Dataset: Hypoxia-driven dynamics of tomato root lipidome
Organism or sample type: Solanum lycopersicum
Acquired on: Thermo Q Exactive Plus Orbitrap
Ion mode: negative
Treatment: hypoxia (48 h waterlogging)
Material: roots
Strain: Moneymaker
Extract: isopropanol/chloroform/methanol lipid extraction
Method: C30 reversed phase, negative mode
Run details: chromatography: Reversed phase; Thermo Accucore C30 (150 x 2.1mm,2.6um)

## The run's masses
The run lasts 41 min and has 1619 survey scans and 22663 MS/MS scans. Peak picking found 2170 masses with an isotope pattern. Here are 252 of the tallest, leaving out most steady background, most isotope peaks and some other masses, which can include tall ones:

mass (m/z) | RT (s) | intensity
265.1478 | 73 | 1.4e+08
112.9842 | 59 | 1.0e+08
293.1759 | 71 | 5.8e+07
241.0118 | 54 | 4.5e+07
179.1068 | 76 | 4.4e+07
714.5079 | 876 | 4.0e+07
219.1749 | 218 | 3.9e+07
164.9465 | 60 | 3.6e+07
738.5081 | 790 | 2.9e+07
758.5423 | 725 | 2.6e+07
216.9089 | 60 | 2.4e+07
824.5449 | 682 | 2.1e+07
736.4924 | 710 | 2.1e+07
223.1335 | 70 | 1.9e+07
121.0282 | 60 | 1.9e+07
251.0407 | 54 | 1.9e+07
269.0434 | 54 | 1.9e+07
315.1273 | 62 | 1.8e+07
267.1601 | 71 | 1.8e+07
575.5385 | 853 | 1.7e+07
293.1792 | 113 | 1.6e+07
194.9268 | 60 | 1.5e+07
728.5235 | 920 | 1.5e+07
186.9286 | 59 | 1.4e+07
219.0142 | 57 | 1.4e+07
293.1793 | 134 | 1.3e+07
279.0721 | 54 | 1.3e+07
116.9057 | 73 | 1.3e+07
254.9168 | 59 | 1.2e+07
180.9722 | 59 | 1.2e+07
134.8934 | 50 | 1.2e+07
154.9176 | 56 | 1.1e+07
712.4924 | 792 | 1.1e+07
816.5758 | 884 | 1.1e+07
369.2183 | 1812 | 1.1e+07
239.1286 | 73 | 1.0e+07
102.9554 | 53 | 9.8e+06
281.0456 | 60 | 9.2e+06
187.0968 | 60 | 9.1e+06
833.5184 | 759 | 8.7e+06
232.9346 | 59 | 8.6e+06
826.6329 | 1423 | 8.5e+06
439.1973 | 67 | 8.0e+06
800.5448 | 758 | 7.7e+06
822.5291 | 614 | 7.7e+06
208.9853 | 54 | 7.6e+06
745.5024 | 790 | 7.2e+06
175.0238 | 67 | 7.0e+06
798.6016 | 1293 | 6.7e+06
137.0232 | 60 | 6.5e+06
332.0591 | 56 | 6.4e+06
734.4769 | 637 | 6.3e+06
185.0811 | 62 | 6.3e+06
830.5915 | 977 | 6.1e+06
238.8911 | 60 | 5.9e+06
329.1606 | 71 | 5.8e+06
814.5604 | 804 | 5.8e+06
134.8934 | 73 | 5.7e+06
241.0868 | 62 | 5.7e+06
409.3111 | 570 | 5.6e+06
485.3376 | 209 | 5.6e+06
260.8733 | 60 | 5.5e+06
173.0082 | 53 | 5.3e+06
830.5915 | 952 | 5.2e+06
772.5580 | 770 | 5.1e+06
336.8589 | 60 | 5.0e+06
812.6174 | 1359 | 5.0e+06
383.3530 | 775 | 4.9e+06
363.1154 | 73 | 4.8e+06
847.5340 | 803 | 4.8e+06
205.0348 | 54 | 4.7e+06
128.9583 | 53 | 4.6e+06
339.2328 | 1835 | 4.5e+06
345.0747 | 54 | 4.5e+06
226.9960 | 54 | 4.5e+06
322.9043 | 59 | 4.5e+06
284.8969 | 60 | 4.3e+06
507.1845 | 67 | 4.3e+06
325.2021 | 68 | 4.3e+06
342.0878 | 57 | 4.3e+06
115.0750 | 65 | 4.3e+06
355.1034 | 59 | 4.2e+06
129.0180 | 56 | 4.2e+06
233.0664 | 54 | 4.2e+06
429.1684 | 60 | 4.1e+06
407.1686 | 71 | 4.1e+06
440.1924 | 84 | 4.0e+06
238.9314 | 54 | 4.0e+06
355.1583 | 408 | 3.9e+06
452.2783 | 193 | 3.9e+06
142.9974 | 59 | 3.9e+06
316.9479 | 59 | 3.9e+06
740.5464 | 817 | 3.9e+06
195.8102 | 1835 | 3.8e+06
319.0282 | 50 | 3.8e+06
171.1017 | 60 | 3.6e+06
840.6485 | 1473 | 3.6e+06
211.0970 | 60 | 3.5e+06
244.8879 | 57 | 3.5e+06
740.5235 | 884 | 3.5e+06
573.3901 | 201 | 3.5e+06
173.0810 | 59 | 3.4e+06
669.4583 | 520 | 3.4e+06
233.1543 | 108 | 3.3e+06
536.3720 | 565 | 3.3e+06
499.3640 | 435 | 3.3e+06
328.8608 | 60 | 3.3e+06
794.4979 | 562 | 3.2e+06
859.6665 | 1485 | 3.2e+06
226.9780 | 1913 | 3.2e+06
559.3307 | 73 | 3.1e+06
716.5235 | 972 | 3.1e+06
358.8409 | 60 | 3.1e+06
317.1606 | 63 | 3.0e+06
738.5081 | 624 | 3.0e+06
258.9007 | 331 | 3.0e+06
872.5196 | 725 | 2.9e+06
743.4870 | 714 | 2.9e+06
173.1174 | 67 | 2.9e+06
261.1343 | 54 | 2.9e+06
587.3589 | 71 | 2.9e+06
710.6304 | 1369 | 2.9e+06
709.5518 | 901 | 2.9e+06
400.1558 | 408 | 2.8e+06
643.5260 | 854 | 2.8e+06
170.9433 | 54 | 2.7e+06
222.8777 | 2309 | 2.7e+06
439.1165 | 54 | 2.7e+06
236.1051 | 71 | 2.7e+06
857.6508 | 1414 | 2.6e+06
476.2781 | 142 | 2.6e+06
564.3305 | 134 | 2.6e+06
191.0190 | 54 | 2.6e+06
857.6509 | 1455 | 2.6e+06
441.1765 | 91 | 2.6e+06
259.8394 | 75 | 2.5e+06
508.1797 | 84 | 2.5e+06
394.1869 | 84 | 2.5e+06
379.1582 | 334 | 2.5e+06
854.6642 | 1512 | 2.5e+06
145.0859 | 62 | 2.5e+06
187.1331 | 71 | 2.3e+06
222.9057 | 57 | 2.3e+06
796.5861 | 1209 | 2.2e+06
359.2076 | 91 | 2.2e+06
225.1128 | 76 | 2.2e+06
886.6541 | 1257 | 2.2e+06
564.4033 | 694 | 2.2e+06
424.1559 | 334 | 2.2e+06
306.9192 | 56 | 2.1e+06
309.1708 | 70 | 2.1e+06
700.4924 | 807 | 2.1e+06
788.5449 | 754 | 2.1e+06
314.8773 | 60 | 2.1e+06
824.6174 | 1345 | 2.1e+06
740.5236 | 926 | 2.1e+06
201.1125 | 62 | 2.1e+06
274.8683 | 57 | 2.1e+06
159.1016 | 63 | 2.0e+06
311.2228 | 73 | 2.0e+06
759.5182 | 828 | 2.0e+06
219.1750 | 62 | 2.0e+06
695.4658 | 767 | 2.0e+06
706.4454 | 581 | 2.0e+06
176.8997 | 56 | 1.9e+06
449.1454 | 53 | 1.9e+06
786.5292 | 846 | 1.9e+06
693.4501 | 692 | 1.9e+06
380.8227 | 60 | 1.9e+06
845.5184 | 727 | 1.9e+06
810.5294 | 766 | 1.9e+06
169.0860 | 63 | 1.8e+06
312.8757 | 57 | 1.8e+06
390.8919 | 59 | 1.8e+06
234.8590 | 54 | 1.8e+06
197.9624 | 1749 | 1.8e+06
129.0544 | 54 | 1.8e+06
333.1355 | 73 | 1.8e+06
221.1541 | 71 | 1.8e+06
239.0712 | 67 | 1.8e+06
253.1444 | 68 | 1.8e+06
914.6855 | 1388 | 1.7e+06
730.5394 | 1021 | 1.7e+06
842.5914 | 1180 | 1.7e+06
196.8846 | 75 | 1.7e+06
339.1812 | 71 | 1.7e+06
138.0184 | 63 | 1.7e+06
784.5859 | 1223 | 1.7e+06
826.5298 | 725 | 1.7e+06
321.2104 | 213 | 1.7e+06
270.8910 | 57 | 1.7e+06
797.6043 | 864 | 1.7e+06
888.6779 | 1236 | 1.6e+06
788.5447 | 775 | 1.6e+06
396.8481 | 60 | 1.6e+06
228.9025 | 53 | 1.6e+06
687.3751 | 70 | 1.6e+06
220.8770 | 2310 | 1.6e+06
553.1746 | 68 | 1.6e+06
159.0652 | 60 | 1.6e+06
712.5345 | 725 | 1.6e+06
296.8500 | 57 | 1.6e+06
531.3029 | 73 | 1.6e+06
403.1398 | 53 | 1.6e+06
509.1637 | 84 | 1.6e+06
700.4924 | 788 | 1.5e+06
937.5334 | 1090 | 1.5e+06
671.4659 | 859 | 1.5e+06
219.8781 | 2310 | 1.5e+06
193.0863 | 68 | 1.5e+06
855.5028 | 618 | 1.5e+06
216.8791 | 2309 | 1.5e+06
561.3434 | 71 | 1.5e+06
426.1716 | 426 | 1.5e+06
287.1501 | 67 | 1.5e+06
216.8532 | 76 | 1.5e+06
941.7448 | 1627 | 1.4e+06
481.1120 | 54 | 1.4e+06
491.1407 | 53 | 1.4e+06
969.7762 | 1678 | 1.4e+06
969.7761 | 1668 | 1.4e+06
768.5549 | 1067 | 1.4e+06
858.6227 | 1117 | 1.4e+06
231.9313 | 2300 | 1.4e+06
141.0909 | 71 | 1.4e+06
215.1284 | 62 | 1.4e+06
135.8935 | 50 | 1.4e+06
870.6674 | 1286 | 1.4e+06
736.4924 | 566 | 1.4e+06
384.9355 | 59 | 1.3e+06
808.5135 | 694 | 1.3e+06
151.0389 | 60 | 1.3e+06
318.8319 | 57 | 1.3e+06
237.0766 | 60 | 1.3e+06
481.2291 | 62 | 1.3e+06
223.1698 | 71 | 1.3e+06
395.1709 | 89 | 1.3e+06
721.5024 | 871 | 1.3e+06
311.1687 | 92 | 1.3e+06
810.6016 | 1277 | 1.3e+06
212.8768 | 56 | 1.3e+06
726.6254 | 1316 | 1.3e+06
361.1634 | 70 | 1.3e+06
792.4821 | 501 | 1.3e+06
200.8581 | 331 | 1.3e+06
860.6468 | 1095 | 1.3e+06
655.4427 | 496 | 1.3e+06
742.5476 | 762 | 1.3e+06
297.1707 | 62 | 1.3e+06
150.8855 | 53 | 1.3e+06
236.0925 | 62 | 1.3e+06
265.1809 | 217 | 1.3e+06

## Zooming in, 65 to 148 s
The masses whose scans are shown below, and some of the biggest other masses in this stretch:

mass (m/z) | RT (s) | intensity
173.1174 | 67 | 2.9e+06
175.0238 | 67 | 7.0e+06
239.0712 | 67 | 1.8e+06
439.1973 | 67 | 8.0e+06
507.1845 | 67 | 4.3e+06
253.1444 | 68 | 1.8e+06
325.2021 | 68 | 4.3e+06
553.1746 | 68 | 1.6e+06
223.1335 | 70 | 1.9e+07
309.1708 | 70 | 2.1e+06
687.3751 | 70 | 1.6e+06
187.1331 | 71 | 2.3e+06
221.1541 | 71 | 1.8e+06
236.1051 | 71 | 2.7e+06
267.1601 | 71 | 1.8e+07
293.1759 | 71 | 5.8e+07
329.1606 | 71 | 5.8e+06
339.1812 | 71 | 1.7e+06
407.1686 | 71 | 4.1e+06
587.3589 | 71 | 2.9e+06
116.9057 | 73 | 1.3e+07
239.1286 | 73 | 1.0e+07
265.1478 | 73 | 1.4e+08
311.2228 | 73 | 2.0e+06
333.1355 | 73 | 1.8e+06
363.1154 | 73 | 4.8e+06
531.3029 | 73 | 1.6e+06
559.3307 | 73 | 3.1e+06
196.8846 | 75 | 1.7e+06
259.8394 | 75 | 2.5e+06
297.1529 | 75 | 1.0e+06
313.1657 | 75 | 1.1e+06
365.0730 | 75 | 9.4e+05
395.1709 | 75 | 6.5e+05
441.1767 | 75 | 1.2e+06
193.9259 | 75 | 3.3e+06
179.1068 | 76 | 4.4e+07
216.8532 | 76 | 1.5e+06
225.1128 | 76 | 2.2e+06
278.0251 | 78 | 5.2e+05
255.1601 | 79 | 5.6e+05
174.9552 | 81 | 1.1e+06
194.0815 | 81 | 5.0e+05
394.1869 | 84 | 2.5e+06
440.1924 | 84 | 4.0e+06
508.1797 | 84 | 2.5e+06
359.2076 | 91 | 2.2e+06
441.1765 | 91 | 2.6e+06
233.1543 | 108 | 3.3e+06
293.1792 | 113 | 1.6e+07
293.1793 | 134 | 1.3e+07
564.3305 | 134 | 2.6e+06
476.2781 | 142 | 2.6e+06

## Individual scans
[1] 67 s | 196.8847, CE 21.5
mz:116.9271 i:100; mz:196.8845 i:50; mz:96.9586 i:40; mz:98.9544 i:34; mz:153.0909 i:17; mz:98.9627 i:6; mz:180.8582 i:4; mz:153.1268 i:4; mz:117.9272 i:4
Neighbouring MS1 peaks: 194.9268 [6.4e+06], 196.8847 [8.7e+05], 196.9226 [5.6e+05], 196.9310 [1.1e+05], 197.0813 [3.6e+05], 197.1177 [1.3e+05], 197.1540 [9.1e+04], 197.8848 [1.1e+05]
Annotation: Reads as inorganic or metal-containing ion. The spectrum may be mixed.

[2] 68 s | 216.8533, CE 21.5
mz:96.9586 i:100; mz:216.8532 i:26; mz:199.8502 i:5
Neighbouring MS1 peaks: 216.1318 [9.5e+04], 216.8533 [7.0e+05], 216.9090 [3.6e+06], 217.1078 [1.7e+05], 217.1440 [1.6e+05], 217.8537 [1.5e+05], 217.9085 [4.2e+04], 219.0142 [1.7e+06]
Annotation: Reads as inorganic or metal-containing ion. This scan alone may not settle the call. The spectrum may be mixed.

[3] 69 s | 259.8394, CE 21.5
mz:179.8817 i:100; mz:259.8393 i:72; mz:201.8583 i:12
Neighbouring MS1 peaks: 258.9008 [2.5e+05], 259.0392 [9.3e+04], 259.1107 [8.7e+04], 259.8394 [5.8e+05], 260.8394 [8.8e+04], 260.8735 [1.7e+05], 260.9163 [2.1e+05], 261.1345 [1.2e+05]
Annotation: Reads as inorganic or metal-containing ion.

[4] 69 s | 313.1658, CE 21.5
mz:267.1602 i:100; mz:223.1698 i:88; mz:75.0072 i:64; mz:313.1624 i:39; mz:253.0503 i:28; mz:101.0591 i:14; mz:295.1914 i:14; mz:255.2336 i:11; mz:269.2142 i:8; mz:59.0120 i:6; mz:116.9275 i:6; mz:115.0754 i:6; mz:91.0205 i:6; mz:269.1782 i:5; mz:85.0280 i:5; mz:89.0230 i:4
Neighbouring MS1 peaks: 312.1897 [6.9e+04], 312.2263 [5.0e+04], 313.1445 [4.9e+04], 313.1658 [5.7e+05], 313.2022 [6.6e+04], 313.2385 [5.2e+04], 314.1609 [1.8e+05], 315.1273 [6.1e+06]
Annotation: Tentative composition C16H25O6-.
Peak formulas, by exact mass:
115.0754 C6H11O2-
223.1698 C14H23O2- (loss of C2H2O4)
267.1602 C15H23O4- (loss of CH2O2)
313.1624 precursor

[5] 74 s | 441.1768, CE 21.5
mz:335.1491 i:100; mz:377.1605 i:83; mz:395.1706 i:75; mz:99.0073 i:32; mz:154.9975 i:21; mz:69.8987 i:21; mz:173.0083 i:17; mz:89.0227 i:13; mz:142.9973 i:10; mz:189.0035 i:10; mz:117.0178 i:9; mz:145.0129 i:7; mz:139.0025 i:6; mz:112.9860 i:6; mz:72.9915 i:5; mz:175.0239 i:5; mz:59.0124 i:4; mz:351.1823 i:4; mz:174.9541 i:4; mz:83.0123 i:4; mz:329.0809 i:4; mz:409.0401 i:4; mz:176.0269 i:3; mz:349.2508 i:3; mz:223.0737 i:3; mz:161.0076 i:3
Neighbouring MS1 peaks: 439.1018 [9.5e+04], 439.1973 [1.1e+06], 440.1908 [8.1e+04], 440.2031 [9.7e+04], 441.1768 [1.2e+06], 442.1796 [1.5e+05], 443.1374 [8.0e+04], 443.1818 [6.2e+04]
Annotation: Tentative composition C21H29O10-.
Peak formulas, by exact mass:
173.0083 C6H5O6-
175.0239 C6H7O6-
189.0035 C6H5O7-
335.1491 C18H23O6-
377.1605 C20H25O7- (loss of CH2O2 + H2O)
395.1706 C20H27O8- (loss of CH2O2)

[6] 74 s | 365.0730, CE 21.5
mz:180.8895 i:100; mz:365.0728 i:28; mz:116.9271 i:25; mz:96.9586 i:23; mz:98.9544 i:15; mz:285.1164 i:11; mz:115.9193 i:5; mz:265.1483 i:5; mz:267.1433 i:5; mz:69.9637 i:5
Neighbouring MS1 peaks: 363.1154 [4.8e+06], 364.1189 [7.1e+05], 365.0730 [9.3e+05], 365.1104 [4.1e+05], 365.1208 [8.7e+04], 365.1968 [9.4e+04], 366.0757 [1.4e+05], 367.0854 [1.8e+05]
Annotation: Reads as inorganic or metal-containing ion.

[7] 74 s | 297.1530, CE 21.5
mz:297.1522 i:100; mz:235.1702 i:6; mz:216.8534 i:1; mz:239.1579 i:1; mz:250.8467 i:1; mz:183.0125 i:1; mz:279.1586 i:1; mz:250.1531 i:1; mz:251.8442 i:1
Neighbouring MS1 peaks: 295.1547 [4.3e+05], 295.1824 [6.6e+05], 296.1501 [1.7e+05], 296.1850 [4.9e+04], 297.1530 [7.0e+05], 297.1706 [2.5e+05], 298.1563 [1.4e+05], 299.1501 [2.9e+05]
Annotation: Ion C16H25O3S-, likely [M-H]- of C16H26O3S; structure open. Class: Benzene and substituted derivatives. This scan alone may not settle the call.
Peak formulas, by exact mass:
183.0125 C8H7O3S-
235.1702 C15H23O2- (loss of CH2OS)
297.1522 precursor

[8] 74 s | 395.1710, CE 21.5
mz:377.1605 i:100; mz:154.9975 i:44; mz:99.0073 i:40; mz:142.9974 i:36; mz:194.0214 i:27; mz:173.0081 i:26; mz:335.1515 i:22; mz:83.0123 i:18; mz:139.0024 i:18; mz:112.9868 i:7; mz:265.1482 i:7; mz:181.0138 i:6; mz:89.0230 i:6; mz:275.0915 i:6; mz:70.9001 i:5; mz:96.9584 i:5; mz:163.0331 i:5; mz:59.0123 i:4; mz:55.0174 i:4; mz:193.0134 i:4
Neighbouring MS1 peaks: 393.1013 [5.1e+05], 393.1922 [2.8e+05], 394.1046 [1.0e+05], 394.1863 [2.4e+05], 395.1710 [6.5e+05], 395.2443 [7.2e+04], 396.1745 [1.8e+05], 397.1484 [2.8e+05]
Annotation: Elutes with scan 5, which has this ion among its fragments, so it may be a piece formed before the scan. Without that clue: Tentative composition C20H27O8-.
Peak formulas, by exact mass:
173.0081 C6H5O6-
181.0138 C8H5O5-
194.0214 C9H6O5-•
275.0915 C15H15O5-
377.1605 C20H25O7- (loss of H2O)

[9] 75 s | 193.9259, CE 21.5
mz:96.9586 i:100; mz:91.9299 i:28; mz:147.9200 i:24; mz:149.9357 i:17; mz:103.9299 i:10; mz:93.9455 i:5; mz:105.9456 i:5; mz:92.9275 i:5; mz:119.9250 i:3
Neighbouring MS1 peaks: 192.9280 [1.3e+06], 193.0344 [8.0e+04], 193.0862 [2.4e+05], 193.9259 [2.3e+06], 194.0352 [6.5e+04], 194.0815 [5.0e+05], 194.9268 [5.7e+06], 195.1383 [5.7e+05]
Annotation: Reads as inorganic or metal-containing ion.

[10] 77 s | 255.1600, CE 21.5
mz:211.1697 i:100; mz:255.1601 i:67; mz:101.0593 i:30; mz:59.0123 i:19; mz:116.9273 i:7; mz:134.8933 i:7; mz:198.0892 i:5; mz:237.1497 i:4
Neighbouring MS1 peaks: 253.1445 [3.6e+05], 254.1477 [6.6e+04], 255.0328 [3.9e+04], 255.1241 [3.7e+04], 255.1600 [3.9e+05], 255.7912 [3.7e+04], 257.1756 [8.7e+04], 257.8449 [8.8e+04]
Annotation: The ion is C14H23O4-.
Peak formulas, by exact mass:
211.1697 C13H23O2- (loss of CO2)
237.1497 C14H21O3- (loss of H2O)
255.1601 precursor

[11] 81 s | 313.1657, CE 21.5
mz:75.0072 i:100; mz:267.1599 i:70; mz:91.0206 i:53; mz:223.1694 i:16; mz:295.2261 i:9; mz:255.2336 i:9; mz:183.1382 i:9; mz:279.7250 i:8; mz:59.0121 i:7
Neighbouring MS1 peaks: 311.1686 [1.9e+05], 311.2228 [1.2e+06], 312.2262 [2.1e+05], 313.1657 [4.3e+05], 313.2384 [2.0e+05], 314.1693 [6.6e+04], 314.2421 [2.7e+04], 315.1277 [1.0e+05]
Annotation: Tentative composition C16H25O6-.

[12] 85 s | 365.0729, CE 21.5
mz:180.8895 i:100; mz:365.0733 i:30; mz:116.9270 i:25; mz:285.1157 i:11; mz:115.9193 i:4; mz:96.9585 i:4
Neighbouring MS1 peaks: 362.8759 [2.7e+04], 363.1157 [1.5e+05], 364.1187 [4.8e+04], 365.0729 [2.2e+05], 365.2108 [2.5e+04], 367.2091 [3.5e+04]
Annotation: Reads as inorganic or metal-containing ion.

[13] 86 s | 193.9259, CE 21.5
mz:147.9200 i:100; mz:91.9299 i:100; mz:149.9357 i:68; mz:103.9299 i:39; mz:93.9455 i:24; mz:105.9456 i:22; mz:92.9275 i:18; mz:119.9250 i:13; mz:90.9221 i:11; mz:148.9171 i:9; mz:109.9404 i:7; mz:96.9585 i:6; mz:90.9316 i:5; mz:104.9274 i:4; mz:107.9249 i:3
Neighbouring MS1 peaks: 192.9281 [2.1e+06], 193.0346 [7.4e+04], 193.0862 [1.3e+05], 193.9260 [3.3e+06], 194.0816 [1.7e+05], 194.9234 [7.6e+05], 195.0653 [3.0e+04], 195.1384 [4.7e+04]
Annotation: Reads as inorganic or metal-containing ion.

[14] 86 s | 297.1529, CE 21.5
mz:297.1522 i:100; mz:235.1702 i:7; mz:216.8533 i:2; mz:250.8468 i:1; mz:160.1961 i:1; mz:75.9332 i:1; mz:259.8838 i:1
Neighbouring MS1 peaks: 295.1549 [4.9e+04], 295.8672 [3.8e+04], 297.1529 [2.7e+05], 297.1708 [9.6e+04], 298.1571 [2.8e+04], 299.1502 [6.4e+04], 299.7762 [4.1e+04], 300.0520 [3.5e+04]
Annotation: Formula candidates: C16H25O3S-, score 0.10.

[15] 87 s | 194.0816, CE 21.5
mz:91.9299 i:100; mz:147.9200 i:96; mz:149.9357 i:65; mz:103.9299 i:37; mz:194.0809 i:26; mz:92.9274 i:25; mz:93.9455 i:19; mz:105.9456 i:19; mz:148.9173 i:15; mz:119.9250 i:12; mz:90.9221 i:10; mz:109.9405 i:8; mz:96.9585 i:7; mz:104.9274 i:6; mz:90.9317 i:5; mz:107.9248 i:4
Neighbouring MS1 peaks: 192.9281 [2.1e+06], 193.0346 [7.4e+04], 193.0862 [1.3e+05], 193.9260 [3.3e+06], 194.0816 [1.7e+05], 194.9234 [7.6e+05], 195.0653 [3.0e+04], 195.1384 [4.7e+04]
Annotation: Reads as inorganic or metal-containing ion. The spectrum may be mixed.

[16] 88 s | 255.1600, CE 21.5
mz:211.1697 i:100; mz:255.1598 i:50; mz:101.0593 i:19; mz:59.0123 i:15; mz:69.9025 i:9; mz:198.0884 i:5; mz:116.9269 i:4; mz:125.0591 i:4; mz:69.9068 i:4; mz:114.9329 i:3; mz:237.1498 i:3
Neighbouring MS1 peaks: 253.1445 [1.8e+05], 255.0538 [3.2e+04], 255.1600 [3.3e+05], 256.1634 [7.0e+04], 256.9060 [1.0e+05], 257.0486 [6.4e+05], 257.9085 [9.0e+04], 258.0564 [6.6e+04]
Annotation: Ion C14H23O4-, likely [M-H]- of C14H24O4; structure open.
Peak formulas, by exact mass:
211.1697 C13H23O2- (loss of CO2)
255.1598 precursor

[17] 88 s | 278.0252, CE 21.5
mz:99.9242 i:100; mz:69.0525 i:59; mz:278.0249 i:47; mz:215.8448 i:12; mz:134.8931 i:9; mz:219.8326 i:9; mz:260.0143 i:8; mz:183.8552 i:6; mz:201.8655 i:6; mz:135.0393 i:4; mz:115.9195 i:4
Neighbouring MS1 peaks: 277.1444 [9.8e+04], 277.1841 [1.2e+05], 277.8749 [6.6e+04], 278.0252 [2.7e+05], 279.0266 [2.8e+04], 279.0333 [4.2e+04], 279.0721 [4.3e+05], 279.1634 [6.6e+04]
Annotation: Reads as inorganic or metal-containing ion.

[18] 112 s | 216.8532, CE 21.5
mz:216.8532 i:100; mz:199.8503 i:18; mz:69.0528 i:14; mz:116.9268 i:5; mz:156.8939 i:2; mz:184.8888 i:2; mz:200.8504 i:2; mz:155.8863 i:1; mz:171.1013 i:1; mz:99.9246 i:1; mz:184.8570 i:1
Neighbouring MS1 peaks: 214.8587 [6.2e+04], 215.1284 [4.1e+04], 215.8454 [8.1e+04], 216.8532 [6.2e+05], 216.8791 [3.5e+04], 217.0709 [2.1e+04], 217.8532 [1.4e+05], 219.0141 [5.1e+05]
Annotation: Reads as inorganic or metal-containing ion.

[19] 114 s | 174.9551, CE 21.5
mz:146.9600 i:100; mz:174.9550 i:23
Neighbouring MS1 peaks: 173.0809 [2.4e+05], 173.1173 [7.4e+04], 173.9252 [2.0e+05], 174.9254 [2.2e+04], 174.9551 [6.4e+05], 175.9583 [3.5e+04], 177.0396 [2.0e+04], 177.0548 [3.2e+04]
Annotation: Reads as inorganic or metal-containing ion.

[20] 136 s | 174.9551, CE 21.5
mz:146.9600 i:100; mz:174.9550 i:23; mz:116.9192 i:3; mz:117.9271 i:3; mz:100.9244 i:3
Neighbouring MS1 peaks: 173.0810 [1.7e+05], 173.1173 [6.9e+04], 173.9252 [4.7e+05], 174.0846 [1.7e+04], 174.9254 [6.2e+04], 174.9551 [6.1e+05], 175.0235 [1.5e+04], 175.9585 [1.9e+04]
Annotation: Reads as inorganic or metal-containing ion.

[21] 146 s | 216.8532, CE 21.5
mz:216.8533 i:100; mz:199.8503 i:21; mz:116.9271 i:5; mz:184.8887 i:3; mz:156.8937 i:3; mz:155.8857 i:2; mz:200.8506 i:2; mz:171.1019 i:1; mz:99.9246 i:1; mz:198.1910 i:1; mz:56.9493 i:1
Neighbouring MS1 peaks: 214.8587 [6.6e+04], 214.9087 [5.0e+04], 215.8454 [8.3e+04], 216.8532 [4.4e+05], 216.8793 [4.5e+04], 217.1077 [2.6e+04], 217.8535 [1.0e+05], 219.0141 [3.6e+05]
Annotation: Reads as inorganic or metal-containing ion.

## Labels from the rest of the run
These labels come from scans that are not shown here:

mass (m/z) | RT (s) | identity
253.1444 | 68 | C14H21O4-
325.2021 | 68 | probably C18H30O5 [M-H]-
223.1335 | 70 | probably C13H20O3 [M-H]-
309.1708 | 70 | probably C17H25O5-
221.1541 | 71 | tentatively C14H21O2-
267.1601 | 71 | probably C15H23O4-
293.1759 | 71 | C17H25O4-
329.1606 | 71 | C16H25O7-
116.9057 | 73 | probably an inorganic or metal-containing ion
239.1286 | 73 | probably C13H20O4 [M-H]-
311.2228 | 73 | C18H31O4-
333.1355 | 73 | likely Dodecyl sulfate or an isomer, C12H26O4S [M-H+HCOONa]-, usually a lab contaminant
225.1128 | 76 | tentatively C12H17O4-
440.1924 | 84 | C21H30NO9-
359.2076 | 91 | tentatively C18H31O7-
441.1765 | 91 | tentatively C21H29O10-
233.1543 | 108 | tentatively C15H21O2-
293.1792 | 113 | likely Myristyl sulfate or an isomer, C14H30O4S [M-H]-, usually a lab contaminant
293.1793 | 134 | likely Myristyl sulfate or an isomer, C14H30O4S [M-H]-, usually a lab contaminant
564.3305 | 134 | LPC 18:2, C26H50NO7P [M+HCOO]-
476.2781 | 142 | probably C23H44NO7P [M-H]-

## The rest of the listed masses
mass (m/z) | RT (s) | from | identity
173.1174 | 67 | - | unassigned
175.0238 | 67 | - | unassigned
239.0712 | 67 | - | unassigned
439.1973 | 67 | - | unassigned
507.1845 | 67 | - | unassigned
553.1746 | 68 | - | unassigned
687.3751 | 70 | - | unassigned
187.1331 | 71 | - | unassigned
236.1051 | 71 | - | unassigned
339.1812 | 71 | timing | probably [M+HCOO]- of the molecule that gives 293.1759 (C17H26O4)
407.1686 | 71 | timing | probably [M+CF3COO]- of the molecule that gives 293.1759 (C17H26O4)
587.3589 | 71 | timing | probably [2M-H]- of the molecule that gives 293.1759 (C17H26O4)
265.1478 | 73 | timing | probably [M-H]- of the molecule that gives 333.1355 (likely Dodecyl sulfate or an isomer), usually a lab contaminant
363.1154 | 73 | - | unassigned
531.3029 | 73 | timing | probably [2M-H]- of the molecule that gives 333.1355 (likely Dodecyl sulfate or an isomer), usually a lab contaminant
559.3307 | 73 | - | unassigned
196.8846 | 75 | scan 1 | probably an inorganic or metal-containing ion
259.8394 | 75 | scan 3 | probably an inorganic or metal-containing ion
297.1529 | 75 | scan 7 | probably C16H26O3S [M-H]-
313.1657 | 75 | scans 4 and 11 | tentatively C16H25O6-
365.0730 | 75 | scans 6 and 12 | probably an inorganic or metal-containing ion
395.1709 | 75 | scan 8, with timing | C20H27O8-, probably an in-source fragment of the molecule that gives 441.1767 (tentatively C21H29O10-)
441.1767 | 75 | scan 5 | tentatively C21H29O10-
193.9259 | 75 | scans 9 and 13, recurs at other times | probably an inorganic or metal-containing ion (perhaps background, or a peak's tail)
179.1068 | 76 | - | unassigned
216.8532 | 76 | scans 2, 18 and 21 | probably an inorganic or metal-containing ion
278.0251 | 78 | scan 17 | probably an inorganic or metal-containing ion
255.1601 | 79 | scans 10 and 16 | probably C14H24O4 [M-H]-
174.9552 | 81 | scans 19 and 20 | probably an inorganic or metal-containing ion
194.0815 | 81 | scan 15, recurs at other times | probably an inorganic or metal-containing ion (perhaps background, or a peak's tail)
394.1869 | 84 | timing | probably [M-H]- of the molecule that gives 440.1924 (C20H29NO7)
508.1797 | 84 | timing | probably [M+HCOO+HCOONa]- of the molecule that gives 440.1924 (C20H29NO7)

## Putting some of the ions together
- At 71 s, 4 masses probably come from one molecule, C17H26O4: 293.1759 [M-H]-, 339.1812 [M+HCOO]-, 407.1686 [M+CF3COO]- and 587.3589 [2M-H]-.
- At 73 s, 3 masses probably come from one molecule, likely Dodecyl sulfate or an isomer (C12H26O4S), usually a lab contaminant: 333.1355 [M-H+HCOONa]-, 265.1478 [M-H]- and 531.3029 [2M-H]-.
- At 84 s, 3 masses probably come from one molecule, C20H29NO7: 440.1924 [M+HCOO]-, 394.1869 [M-H]- and 508.1797 [M+HCOO+HCOONa]-.